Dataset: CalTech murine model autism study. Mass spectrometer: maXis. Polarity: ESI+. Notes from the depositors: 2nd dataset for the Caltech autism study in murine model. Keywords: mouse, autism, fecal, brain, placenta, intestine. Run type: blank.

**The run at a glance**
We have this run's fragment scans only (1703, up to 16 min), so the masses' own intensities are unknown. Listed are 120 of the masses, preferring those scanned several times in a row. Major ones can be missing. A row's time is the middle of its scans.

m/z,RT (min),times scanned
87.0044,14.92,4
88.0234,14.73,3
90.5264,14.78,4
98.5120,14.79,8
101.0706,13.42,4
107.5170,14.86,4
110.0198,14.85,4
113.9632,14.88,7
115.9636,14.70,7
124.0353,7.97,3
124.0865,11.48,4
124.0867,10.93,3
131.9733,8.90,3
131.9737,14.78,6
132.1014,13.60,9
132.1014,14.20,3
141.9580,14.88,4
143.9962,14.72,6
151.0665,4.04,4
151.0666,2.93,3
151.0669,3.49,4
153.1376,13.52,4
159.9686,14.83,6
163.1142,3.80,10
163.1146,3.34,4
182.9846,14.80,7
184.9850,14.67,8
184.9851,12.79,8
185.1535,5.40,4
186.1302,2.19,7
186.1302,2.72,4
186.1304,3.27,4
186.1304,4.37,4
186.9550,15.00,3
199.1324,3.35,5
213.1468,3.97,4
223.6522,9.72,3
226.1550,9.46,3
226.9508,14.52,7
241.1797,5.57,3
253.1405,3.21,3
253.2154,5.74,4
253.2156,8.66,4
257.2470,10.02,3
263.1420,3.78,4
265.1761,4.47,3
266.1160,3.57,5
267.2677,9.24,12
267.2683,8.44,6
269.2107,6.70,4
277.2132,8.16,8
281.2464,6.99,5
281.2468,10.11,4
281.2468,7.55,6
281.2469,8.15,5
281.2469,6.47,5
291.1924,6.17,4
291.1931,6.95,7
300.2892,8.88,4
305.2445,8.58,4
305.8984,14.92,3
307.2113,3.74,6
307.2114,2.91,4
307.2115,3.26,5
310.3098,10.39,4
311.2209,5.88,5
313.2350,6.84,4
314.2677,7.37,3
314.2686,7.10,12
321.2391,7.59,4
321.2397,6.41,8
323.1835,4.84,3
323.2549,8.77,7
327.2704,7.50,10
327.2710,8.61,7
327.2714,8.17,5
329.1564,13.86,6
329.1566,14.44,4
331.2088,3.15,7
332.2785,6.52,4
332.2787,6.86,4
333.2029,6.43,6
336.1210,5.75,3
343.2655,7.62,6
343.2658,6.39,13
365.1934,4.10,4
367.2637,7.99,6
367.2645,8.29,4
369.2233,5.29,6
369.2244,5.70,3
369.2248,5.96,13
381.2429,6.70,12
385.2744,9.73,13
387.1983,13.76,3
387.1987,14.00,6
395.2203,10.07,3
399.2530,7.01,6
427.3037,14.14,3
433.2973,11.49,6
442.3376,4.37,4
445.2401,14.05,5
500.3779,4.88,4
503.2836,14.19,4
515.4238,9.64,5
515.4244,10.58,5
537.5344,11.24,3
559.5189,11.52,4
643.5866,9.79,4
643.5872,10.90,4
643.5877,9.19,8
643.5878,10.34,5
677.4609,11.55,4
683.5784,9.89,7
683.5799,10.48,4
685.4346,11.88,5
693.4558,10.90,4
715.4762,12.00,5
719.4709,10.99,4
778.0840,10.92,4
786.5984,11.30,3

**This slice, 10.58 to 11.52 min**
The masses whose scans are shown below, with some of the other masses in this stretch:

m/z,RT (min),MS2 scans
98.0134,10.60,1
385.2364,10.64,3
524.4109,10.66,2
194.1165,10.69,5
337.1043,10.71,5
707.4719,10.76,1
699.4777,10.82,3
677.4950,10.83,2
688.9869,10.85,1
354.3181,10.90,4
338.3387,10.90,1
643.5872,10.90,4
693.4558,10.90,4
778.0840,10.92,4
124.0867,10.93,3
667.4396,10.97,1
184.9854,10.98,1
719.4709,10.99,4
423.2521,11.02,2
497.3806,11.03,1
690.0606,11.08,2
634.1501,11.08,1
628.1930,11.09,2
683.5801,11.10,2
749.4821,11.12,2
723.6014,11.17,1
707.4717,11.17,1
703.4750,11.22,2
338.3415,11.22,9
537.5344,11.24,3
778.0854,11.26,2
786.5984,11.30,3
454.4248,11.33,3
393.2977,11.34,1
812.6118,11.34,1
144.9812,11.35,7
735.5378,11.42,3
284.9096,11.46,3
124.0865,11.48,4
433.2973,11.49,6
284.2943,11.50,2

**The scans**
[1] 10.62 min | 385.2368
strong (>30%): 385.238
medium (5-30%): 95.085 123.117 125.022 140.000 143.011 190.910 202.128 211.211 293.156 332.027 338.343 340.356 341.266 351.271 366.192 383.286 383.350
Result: Ion formula probably C24H33O4+.

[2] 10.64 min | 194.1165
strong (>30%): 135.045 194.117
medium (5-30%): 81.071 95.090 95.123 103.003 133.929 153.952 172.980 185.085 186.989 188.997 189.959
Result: The ion is C11H16NO2+. This scan alone may not settle the call.

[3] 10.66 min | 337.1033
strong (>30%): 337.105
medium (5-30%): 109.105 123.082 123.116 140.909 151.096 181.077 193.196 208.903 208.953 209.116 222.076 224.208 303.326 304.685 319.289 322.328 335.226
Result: Small ions: 123.116 C9H15+. Formula: undetermined. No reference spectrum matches.

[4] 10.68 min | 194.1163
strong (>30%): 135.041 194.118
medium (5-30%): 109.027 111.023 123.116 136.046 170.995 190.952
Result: Ion formula probably C11H16NO2+. This scan alone may not settle the call.

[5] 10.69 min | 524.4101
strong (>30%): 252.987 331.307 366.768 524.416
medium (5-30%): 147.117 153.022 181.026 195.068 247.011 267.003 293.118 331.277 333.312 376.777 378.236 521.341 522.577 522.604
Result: Small ions: 147.117 C11H15+. Formula: undetermined. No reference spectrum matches.

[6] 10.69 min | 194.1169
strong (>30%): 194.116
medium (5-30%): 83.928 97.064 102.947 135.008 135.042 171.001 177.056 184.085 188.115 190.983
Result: Ion formula probably C11H16NO2+.

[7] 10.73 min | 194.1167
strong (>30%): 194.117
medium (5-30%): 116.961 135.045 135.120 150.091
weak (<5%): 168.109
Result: Ion C11H16NO2+, likely [M+H]+ of C11H15NO2; structure open. Estimated probability 0.89.
Peak assignments: 135.045: C8H7O2+ (loss of C3H9N) | 150.091: C9H12NO+ (loss of C2H4O) | 194.117: C11H16NO2+ (precursor)

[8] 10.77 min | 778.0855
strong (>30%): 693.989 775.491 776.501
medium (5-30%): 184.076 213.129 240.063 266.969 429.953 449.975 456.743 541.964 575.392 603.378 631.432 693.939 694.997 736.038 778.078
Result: Neutral losses: C3H6 to 736.038. Formula: undetermined. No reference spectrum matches.

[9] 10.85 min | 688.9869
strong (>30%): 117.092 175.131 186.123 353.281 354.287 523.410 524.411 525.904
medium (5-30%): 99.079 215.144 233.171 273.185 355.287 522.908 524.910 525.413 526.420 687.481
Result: Small ions: 117.092 C6H13O2+. Formula: undetermined. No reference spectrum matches.

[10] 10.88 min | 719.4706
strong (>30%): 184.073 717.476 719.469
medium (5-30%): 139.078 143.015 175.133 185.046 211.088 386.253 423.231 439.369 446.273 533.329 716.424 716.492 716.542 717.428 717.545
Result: Formula: undetermined. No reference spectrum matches.

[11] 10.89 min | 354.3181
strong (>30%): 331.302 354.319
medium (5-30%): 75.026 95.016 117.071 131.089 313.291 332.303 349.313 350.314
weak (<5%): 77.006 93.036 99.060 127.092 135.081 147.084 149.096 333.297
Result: Small ions: 149.096 C10H13O+, 117.071 C9H9+. Formula: undetermined. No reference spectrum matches.

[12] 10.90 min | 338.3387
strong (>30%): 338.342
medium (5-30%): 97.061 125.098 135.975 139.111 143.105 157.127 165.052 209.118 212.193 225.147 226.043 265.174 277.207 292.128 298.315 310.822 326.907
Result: Ion formula probably C22H44NO+. This scan alone may not settle the call.

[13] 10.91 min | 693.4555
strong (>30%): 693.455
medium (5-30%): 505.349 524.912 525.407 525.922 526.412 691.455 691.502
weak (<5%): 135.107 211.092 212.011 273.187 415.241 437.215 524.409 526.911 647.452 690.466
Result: Neutral losses: CH2O2 to 647.452. Formula: undetermined. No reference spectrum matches.

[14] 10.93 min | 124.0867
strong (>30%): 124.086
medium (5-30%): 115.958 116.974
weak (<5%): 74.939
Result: Ion formula probably C6H10N3+. This scan alone may not settle the call.

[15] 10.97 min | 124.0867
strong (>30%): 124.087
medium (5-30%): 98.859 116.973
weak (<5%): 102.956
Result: Ion formula probably C6H10N3+.

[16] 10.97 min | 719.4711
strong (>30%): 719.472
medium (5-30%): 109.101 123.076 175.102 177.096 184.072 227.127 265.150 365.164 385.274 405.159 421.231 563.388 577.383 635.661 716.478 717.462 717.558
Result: Small ions: 109.101 C8H13+. Formula: undetermined. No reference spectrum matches.

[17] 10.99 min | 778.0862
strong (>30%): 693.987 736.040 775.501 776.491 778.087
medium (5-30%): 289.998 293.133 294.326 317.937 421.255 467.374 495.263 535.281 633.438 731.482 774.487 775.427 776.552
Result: Neutral losses: C3H6 to 736.040. Formula: undetermined. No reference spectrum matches.

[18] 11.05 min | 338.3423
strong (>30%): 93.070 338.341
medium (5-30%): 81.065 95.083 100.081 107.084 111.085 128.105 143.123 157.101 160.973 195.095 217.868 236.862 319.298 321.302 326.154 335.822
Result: Ion formula probably C22H44NO+. This scan alone may not settle the call.

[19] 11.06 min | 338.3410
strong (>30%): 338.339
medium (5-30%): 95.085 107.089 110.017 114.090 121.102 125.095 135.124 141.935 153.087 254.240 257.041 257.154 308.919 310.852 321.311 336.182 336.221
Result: Ion formula probably C22H44NO+. This scan alone may not settle the call.

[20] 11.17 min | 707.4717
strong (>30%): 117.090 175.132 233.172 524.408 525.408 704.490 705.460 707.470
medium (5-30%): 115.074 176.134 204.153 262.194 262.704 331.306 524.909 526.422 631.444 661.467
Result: Neutral losses: CH2O2 to 661.467. Formula: undetermined. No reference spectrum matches.

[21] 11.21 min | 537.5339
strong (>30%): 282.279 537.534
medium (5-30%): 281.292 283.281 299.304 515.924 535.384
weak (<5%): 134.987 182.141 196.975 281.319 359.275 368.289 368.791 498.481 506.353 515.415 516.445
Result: Tentatively N-[2-(hexadecanoylamino)ethyl]hexadecanamide, CCCCCCCCCCCCCCCC(=O)NCCNC(=O)CCCCCCCCCCCCCCC or a related isomer (C34H68N2O2, [M+H]+). Estimated probability 0.67.
Peak assignments: 282.279: C18H36NO+ | 299.304: C18H39N2O+ | 537.534: C34H69N2O2+ (precursor)

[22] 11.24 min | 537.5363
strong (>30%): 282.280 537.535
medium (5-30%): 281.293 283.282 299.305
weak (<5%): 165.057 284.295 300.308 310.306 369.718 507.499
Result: Ion C34H69N2O2+, likely [M+H]+ of C34H68N2O2; structure open. Estimated probability 0.96.
Peak assignments: 281.293: C18H37N2+ | 282.280: C18H36NO+ | 284.295: C18H38NO+ | 299.305: C18H39N2O+ | 537.535: C34H69N2O2+ (precursor)
Ranked candidates for C34H68N2O2 [M+H]+: N-[2-(hexadecanoylamino)ethyl]hexadecanamide, CCCCCCCCCCCCCCCC(=O)NCCNC(=O)CCCCCCCCCCCCCCC (38%) | something else (62%)

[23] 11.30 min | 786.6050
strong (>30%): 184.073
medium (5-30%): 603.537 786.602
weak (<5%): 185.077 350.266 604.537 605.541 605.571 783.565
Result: The ion is C44H85NO8P+. Estimated probability 0.98.
Peak assignments: 184.073: C5H15NO4P+ | 786.602: C44H85NO8P+ (precursor)

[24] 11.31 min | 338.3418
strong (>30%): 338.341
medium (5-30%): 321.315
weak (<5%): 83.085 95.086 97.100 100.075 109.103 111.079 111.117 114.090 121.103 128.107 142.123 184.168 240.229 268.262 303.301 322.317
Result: Ion C22H44NO+, likely [M+H]+ of C22H43NO; structure open. Estimated probability 0.97. Likely class: Fatty Acyls.
Peak assignments: 83.085: C6H11+ | 95.086: C7H11+ | 97.100: C7H13+ | 100.075: C5H10NO+ | 111.079: C7H11O+ | 111.117: C8H15+ | 114.090: C6H12NO+ | 128.107: C7H14NO+ | 142.123: C8H16NO+ | 184.168: C11H22NO+ | 268.262: C17H34NO+ (loss of C5H10) | 321.315: C22H41O+ (loss of NH3) | 338.341: C22H44NO+ (precursor)

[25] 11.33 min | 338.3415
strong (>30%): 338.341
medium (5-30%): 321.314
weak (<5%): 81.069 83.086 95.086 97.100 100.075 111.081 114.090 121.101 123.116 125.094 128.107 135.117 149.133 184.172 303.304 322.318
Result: Ion C22H44NO+, likely [M+H]+ of C22H43NO; structure open. Estimated probability 0.96. Likely class: Fatty Acyls.
Peak assignments: 81.069: C6H9+ | 83.086: C6H11+ | 95.086: C7H11+ | 97.100: C7H13+ | 100.075: C5H10NO+ | 111.081: C7H11O+ | 114.090: C6H12NO+ | 121.101: C9H13+ | 123.116: C9H15+ | 128.107: C7H14NO+ | 135.117: C10H15+ | 149.133: C11H17+ | 303.304: C22H39+ (loss of H2O + NH3) | 321.314: C22H41O+ (loss of NH3) | 338.341: C22H44NO+ (precursor)

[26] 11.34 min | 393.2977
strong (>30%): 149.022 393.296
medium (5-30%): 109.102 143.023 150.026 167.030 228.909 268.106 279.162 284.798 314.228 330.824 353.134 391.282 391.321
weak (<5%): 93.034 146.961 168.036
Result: Small ions: 109.102 C8H13+, 93.034 C6H5O+. Formula: undetermined. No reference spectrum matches.

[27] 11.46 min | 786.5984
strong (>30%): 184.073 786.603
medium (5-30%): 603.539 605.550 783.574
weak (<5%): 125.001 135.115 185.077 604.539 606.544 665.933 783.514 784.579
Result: phosphatidylcholine; PC 36:2; C44H84NO8P; [M+H]+. Sum composition; the individual chains are not resolved.
Peak assignments: 184.073: C5H15NO4P+ | 605.550: C39H73O4+ | 606.544: C38H72NO4+ | 786.603: C44H85NO8P+ (precursor)

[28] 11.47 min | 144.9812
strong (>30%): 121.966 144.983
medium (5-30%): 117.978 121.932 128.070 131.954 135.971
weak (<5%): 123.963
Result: Reads as inorganic or metal-containing ion. Estimated probability 0.80.

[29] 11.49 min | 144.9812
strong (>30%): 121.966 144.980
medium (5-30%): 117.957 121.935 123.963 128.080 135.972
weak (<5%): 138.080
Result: Reads as inorganic or metal-containing ion. Estimated probability 0.80.

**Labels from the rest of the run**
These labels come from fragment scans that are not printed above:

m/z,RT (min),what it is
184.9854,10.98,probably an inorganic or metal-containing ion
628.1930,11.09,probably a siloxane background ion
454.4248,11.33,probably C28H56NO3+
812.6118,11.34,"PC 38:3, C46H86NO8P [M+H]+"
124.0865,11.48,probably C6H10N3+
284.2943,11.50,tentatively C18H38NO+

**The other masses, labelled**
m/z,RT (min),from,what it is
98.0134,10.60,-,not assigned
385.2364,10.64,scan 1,tentatively C24H33O4+
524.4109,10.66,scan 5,not assigned
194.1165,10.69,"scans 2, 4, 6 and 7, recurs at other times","probably C11H15NO2 [M+H]+ (perhaps background, or a peak's tail)"
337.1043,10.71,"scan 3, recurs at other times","not assigned (perhaps background, or a peak's tail)"
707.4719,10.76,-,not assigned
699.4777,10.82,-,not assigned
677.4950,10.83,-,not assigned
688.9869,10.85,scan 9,not assigned
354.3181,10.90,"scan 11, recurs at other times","not assigned (perhaps background, or a peak's tail)"
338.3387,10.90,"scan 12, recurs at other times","tentatively C22H44NO+ (perhaps background, or a peak's tail)"
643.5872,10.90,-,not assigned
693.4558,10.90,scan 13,not assigned
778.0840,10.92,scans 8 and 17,not assigned
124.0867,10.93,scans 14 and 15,tentatively C6H10N3+
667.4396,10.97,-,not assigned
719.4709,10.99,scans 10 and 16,not assigned
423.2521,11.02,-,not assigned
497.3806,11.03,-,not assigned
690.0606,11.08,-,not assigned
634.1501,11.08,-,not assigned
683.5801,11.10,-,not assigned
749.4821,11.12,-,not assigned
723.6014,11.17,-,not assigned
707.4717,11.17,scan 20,not assigned
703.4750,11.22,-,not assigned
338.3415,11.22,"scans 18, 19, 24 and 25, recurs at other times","probably C22H43NO [M+H]+ (perhaps background, or a peak's tail)"
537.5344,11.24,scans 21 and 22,"tentatively N-[2-(hexadecanoylamino)ethyl]hexadecanamide or an isomer, C34H68N2O2 [M+H]+, usually a lab contaminant"
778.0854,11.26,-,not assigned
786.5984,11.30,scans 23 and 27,"PC 36:2, C44H84NO8P [M+H]+"
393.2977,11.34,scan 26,not assigned
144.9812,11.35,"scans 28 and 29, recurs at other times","probably an inorganic or metal-containing ion (perhaps background, or a peak's tail)"
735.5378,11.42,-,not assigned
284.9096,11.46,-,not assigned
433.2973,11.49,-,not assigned